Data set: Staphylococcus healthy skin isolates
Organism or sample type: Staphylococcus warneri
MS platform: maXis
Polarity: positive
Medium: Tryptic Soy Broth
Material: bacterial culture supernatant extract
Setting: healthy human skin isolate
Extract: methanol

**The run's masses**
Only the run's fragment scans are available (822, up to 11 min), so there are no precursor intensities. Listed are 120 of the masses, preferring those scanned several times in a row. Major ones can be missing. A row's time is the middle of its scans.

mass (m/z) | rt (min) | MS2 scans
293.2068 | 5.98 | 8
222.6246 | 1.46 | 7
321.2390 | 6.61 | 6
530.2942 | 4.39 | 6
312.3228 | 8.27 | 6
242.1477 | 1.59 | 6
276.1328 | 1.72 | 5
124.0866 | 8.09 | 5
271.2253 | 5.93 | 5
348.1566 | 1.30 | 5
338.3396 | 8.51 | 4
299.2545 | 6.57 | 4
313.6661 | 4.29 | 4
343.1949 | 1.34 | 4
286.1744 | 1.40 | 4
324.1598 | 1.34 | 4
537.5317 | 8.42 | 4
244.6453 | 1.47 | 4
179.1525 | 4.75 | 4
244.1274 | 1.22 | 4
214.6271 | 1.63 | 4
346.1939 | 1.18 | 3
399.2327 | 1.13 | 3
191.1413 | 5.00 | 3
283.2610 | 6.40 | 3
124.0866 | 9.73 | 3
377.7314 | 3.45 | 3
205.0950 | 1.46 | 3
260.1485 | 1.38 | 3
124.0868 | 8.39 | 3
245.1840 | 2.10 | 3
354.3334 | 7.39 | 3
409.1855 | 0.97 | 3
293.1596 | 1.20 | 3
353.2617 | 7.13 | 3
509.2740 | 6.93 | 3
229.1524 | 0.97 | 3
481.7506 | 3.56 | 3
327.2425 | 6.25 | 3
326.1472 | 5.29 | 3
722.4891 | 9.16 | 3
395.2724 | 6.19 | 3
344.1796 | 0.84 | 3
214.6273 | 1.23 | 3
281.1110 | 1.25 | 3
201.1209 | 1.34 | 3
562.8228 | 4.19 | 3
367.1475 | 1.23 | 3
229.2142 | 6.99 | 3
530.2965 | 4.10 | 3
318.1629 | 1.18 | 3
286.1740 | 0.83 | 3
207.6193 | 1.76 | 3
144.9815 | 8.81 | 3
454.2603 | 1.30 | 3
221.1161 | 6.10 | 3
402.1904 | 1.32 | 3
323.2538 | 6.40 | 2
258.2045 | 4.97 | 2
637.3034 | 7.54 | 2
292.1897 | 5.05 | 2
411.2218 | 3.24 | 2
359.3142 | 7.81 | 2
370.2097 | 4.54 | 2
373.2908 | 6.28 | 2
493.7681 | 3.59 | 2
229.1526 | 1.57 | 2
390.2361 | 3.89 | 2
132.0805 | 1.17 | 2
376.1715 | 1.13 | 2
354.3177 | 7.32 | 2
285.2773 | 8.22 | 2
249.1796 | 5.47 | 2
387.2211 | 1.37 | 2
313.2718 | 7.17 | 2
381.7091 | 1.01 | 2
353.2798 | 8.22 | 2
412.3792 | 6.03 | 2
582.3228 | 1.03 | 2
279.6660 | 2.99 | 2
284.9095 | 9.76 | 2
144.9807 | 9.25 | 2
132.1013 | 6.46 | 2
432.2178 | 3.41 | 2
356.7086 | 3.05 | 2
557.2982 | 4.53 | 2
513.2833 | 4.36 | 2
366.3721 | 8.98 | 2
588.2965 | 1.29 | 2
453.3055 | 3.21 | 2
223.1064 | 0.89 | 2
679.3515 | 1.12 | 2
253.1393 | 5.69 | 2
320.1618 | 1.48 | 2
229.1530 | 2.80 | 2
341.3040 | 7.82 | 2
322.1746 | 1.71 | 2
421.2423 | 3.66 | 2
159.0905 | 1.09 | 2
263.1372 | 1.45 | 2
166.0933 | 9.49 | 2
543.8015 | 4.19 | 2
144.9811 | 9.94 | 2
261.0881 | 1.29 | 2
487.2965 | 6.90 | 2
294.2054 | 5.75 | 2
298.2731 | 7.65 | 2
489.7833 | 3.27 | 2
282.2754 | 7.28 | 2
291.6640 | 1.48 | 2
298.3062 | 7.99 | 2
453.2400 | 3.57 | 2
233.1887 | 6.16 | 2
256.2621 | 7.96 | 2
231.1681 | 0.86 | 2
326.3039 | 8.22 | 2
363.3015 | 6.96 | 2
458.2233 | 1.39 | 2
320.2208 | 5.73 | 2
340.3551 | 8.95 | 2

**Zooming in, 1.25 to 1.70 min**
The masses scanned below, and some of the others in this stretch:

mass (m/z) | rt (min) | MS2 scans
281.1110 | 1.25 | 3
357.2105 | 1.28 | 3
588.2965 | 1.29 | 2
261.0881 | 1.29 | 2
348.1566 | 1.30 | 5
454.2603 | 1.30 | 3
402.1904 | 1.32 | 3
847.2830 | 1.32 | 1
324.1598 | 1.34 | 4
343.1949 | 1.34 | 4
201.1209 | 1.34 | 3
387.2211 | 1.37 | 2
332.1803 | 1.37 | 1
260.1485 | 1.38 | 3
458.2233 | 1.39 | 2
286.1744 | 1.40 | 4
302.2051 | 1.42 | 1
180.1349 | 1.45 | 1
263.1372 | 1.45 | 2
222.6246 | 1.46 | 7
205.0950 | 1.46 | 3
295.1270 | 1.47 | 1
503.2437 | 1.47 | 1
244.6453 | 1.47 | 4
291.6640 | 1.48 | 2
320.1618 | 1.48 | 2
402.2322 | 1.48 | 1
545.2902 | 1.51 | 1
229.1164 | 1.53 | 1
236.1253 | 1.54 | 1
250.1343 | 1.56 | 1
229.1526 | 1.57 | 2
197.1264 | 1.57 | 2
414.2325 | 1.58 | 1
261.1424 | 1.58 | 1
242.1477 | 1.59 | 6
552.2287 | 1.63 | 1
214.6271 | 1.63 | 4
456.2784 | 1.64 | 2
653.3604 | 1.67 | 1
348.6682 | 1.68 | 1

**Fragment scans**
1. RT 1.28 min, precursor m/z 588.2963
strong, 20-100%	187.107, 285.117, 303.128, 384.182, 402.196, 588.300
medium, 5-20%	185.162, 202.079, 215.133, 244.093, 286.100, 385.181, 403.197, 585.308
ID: Best ion formula, uncertain: C24H42N7O10+.
Annotated peaks: 187.107 = C8H15N2O3+ | 588.300 = precursor

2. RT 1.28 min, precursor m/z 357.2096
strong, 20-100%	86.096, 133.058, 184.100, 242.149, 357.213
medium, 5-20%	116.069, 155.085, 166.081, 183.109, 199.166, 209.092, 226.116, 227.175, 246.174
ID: Fragments with one fitting formula: 116.069 C5H10NO2+, 86.096 C5H12N+. Often a marker: 86.096 (leucine or isoleucine immonium); isomers are possible.

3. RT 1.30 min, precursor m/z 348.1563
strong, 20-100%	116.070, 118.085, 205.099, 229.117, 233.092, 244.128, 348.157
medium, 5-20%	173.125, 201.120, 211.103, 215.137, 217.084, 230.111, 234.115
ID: C14H26N3O5S+; most likely C14H25N3O5S as [M+H]+. No structure assigned. Class: Carboxylic acids and derivatives. A better scan would help confirm this.
Annotated peaks: 116.070 = C5H10NO2+ | 118.085 = C5H12NO2+ | 205.099 = C8H17N2O2S+ | 215.137 = C10H19N2O3+ | 229.117 = C10H17N2O4+ | 230.111 = C9H16N3O4+ | 244.128 = C10H18N3O4+ | 348.157 = precursor
Possible structures for C14H25N3O5S [M+H]+ (probability): Thr-Met-Pro, CSCCC(NC(=O)C(N)C(C)O)C(=O)N1CCCC1C(=O)O: 0.39 | none of these: 0.61

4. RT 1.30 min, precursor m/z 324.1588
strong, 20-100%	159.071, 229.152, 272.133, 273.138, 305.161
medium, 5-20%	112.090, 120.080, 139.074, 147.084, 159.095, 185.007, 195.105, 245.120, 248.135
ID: Best ion formula, uncertain: C20H22NO3+. Some main peaks are unassigned, so the spectrum may be mixed.

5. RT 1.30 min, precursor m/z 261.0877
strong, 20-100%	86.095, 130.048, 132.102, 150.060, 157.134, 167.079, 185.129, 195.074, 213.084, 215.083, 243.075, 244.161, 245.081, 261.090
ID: Best ion formula, uncertain: C10H17N2O4S+. A better scan would help confirm this.

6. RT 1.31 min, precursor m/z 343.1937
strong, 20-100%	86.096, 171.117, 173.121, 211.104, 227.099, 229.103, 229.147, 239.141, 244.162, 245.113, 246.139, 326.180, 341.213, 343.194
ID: Best ion formula, uncertain: C15H27N4O5+. A better scan would help confirm this.
Annotated peaks: 86.096 = C5H12N+ | 171.117 = C13H15+ | 211.104 = C5H15N4O5+ | 239.141 = C12H19N2O3+ | 245.113 = C10H17N2O5+ | 343.194 = precursor

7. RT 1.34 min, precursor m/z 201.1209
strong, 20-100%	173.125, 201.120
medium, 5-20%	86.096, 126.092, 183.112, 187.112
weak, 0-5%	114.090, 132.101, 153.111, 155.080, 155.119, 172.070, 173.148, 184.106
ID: Best ion formula, uncertain: C9H17N2O3+. A better scan would help confirm this.

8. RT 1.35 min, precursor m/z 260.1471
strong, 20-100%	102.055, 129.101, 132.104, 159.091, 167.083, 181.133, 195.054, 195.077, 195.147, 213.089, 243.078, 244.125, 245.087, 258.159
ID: Best ion formula, uncertain: C12H22NO5+. A better scan would help confirm this. Some main peaks are unassigned, so the spectrum may be mixed.

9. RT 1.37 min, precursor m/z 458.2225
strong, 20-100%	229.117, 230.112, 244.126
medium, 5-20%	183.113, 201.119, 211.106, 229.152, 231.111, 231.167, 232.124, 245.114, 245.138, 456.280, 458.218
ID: C19H32N5O8+; most likely C19H31N5O8 as [M+H]+. No structure assigned.
Annotated peaks: 183.113 = C9H15N2O2+ | 229.117 = C10H17N2O4+ | 229.152 = C11H21N2O3+ | 230.112 = C9H16N3O4+ | 231.167 = C11H23N2O3+ | 245.114 = C10H17N2O5+
Possible structures for C19H31N5O8 [M+H]+ (probability): CC(C)C(NC(=O)C(N)CCC(=O)O)C(=O)N1CCCC1C(=O)NC(CC(N)=O)C(=O)O (in silico): 0.16 | none of these: 0.84

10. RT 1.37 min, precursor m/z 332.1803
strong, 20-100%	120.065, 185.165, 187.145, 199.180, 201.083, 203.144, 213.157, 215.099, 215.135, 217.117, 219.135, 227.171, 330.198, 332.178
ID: Fragments with one fitting formula: 120.065 C4H10NO3+.

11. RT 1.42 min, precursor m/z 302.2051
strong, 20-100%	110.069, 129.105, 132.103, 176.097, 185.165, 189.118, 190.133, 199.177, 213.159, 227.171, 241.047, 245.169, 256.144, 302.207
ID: No confident match or formula.

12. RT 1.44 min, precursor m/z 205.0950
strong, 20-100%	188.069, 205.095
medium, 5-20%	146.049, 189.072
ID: Tentatively Tryptophan, NC(Cc1c[nH]c2ccccc12)C(=O)O (C11H12N2O2, [M+H]+). A better scan would help confirm this.
Annotated peaks: 188.069 = C11H10NO2+ | 205.095 = precursor
Possible structures for C11H12N2O2 [M+H]+ (probability): Tryptophan, NC(Cc1c[nH]c2ccccc12)C(=O)O: 0.69 | none of these: 0.31

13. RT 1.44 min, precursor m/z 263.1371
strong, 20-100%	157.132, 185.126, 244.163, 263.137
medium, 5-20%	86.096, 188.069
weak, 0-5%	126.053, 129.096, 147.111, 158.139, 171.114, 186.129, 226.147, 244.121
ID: Fragments with one fitting formula: 147.111 C6H15N2O2+, 86.096 C5H12N+. Often a marker: 86.096 (leucine or isoleucine immonium); isomers are possible.

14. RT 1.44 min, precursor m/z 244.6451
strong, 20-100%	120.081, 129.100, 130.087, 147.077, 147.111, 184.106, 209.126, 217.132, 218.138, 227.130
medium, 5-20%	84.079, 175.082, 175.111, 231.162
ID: Not annotated.

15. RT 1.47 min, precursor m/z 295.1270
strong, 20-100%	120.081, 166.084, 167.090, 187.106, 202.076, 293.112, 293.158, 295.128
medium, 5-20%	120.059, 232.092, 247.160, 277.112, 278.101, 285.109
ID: Tentatively Glutamylphenylalanine, NC(CCC(=O)NC(Cc1ccccc1)C(=O)O)C(=O)O (C14H18N2O5, [M+H]+). Class: Carboxylic acids and derivatives.
Annotated peaks: 120.081 = C8H10N+ | 187.106 = C8H15N2O3+ | 278.101 = C14H16NO5+ | 295.128 = precursor
Possible structures for C14H18N2O5 [M+H]+ (probability): Glutamylphenylalanine, NC(CCC(=O)NC(Cc1ccccc1)C(=O)O)C(=O)O: 0.58 | CC(=O)NC(CO)C(=O)NC(Cc1ccccc1)C(=O)O: 0.08 | 4-amino-4-[(1-carboxy-2-phenylethyl)carbamoyl]butanoic acid, NC(CCC(=O)O)C(=O)NC(Cc1ccccc1)C(=O)O: 0.05 | none of these: 0.29

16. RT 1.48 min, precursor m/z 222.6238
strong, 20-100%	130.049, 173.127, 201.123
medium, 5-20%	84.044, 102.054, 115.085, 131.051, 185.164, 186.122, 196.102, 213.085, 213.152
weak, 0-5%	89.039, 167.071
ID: Unknown.

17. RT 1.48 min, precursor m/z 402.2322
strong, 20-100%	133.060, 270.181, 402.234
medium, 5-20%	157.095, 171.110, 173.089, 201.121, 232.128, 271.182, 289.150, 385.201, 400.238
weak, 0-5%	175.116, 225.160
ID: C17H32N5O6+; most likely C17H31N5O6 as [M+H]+. No structure assigned. A better scan would help confirm this.
Annotated peaks: 133.060 = C4H9N2O3+ | 225.160 = C12H21N2O2+ | 232.128 = C9H18N3O4+ | 270.181 = C13H24N3O3+ | 289.150 = C11H21N4O5+ | 402.234 = precursor

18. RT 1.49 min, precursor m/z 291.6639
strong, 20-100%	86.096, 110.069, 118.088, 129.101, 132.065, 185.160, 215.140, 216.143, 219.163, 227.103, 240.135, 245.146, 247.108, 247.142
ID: Fragments with one fitting formula: 86.096 C5H12N+. Often a marker: 86.096 (leucine or isoleucine immonium); isomers are possible.

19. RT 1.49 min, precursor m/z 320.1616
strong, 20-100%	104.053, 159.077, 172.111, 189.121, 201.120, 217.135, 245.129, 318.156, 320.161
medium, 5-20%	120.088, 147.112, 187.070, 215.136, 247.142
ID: C13H26N3O4S+; most likely C13H25N3O4S as [M+H]+. No structure assigned. Class: Carboxylic acids and derivatives. A better scan would help confirm this.
Annotated peaks: 104.053 = C4H10NS+ | 147.112 = C6H15N2O2+ | 159.077 = C6H11N2O3+ | 172.111 = C12H14N+ | 187.070 = C7H11N2O4+ | 189.121 = C8H17N2O3+ | 245.129 = C11H21N2O2S+
Possible structures for C13H25N3O4S [M+H]+ (probability): Met-Leu-Gly, CSCCC(N)C(=O)NC(CC(C)C)C(=O)NCC(=O)O: 0.10 | Met-Ile-Gly, CCC(C)C(NC(=O)C(N)CCSC)C(=O)NCC(=O)O: 0.10 | none of these: 0.80

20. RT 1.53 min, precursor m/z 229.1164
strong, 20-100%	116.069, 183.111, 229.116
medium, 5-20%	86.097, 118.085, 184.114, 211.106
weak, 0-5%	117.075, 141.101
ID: [M+H]+ of C10H16N2O4; a weak lead is Pyroglutamylvaline, CC(C)C(NC(=O)C1CCC(=O)N1)C(=O)O or something close to it. Class: Carboxylic acids and derivatives.
Annotated peaks: 86.097 = C5H12N+ | 116.069 = C5H10NO2+ | 118.085 = C5H12NO2+ | 141.101 = C7H13N2O+ | 183.111 = C9H15N2O2+ | 211.106 = C10H15N2O3+ | 229.116 = precursor
Possible structures for C10H16N2O4 [M+H]+ (probability): Pyroglutamylvaline, CC(C)C(NC(=O)C1CCC(=O)N1)C(=O)O: 0.31 | 3-(3,6-dioxo-5-propan-2-ylpiperazin-2-yl)propanoic acid, CC(C)C1NC(=O)C(CCC(=O)O)NC1=O: 0.11 | none of these: 0.58

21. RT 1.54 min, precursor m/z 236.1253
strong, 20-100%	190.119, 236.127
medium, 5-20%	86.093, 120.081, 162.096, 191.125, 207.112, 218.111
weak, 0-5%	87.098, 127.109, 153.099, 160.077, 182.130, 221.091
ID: The ion is C13H18NO3+. A better scan would help confirm this.

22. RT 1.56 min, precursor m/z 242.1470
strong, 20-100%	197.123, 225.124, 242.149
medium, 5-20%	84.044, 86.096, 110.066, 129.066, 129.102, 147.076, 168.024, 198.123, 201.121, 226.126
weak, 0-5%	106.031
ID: Best ion formula, uncertain: C11H20N3O3+. A better scan would help confirm this.
Annotated peaks: 84.044 = C4H6NO+ | 86.096 = C5H12N+ | 129.066 = C5H9N2O2+ | 129.102 = C6H13N2O+ | 147.076 = C5H11N2O3+ | 201.121 = C9H17N2O3+ | 225.124 = C11H17N2O3+ | 242.149 = precursor

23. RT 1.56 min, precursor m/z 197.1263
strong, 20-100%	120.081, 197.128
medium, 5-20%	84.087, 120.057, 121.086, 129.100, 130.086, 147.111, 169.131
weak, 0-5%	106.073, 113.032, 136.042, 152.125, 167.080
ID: Best ion formula, uncertain: C10H17N2O2+. A better scan would help confirm this.
Annotated peaks: 120.081 = C8H10N+ | 129.100 = C6H13N2O+ | 130.086 = C6H12NO2+ | 147.111 = C6H15N2O2+ | 197.128 = precursor
Possible structures for C10H16N2O2 [M+H]+ (probability): N-(2-oxoazepan-3-yl)but-2-enamide, CC=CC(=O)NC1CCCCNC1=O: 0.13 | none of these: 0.87

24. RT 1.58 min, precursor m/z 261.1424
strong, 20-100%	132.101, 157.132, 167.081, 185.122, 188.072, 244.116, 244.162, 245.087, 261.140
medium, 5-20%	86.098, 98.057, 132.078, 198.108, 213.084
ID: Neutral losses: NH3 to 244.116, C5H7NO3 to 132.101. Fragments with one fitting formula: 86.098 C5H12N+. Often a marker: 86.098 (leucine or isoleucine immonium); isomers are possible.

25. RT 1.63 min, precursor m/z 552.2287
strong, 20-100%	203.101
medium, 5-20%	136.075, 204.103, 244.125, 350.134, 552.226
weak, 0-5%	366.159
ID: [M+H]+ of C24H33N5O10; a weak lead is CC(NC(=O)C(N)CC(=O)O)C(=O)NC(Cc1ccc(O)cc1)C(=O)N1CCCC1C(=O)NC(CO)C(=O)O or something close to it. Class: Polypeptides.
Annotated peaks: 136.075 = C8H10NO+ | 244.125 = C5H18N5O6+ | 552.226 = precursor

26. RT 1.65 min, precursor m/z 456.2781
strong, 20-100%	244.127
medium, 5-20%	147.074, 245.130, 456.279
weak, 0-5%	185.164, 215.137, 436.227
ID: C21H38N5O6+; most likely C21H37N5O6 as [M+H]+. No structure assigned.
Possible structures for C21H37N5O6 [M+H]+ (probability): CCC(C)C(N)C(=O)NC(C(=O)N1CCCC1C(=O)NC(CCC(N)=O)C(=O)O)C(C)C (in silico): 0.06 | CC(C)CC(N)C(=O)NC(C(=O)N1CCCC1C(=O)NC(CCC(N)=O)C(=O)O)C(C)C (in silico): 0.04 | none of these: 0.90

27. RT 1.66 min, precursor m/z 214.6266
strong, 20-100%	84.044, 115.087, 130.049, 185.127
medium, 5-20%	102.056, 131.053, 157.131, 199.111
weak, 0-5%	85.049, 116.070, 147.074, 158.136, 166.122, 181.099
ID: Unassigned.

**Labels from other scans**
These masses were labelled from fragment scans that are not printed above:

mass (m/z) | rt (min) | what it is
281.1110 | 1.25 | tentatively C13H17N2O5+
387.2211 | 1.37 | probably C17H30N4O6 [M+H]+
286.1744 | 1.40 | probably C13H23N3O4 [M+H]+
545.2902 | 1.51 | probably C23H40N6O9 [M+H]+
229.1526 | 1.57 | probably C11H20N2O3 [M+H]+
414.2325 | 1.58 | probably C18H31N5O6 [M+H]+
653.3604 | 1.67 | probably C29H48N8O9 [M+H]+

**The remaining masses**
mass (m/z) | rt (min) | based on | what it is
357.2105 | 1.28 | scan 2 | no label
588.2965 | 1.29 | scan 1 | tentatively C24H42N7O10+
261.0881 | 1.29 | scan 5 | tentatively C10H17N2O4S+
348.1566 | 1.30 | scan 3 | probably C14H25N3O5S [M+H]+
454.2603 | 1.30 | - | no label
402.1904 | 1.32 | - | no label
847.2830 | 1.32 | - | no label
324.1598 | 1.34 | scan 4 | tentatively C20H22NO3+ (the spectrum may be mixed)
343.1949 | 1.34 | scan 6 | tentatively C15H27N4O5+
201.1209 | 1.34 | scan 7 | tentatively C9H17N2O3+
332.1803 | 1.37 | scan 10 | no label
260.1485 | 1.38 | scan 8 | tentatively C12H22NO5+ (the spectrum may be mixed)
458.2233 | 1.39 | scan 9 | probably C19H31N5O8 [M+H]+
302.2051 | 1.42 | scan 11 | no label
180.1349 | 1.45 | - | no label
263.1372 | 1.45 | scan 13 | no label
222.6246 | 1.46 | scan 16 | no label
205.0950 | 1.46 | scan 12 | tentatively Tryptophan, C11H12N2O2 [M+H]+
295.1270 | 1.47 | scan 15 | tentatively Glutamylphenylalanine, C14H18N2O5 [M+H]+
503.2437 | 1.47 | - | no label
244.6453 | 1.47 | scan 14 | no label
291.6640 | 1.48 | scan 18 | no label
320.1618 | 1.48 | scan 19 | probably C13H25N3O4S [M+H]+
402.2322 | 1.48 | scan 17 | probably C17H31N5O6 [M+H]+
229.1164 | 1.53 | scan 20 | tentatively Pyroglutamylvaline or an isomer, C10H16N2O4 [M+H]+
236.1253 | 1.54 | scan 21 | probably C13H18NO3+
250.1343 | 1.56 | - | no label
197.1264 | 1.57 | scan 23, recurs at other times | tentatively C10H17N2O2+ (perhaps background, or a peak's tail)
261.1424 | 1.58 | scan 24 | no label
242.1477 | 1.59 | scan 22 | tentatively C11H20N3O3+
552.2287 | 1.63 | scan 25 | tentatively CC(NC(=O)C(N)CC(=O)O)C(=O)NC(Cc1ccc(O)cc1)C(=O)N1CCCC1C(=O)NC(CO)C(=O)O or an isomer, C24H33N5O10 [M+H]+
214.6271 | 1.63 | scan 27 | no label
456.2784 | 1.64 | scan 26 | probably C21H37N5O6 [M+H]+
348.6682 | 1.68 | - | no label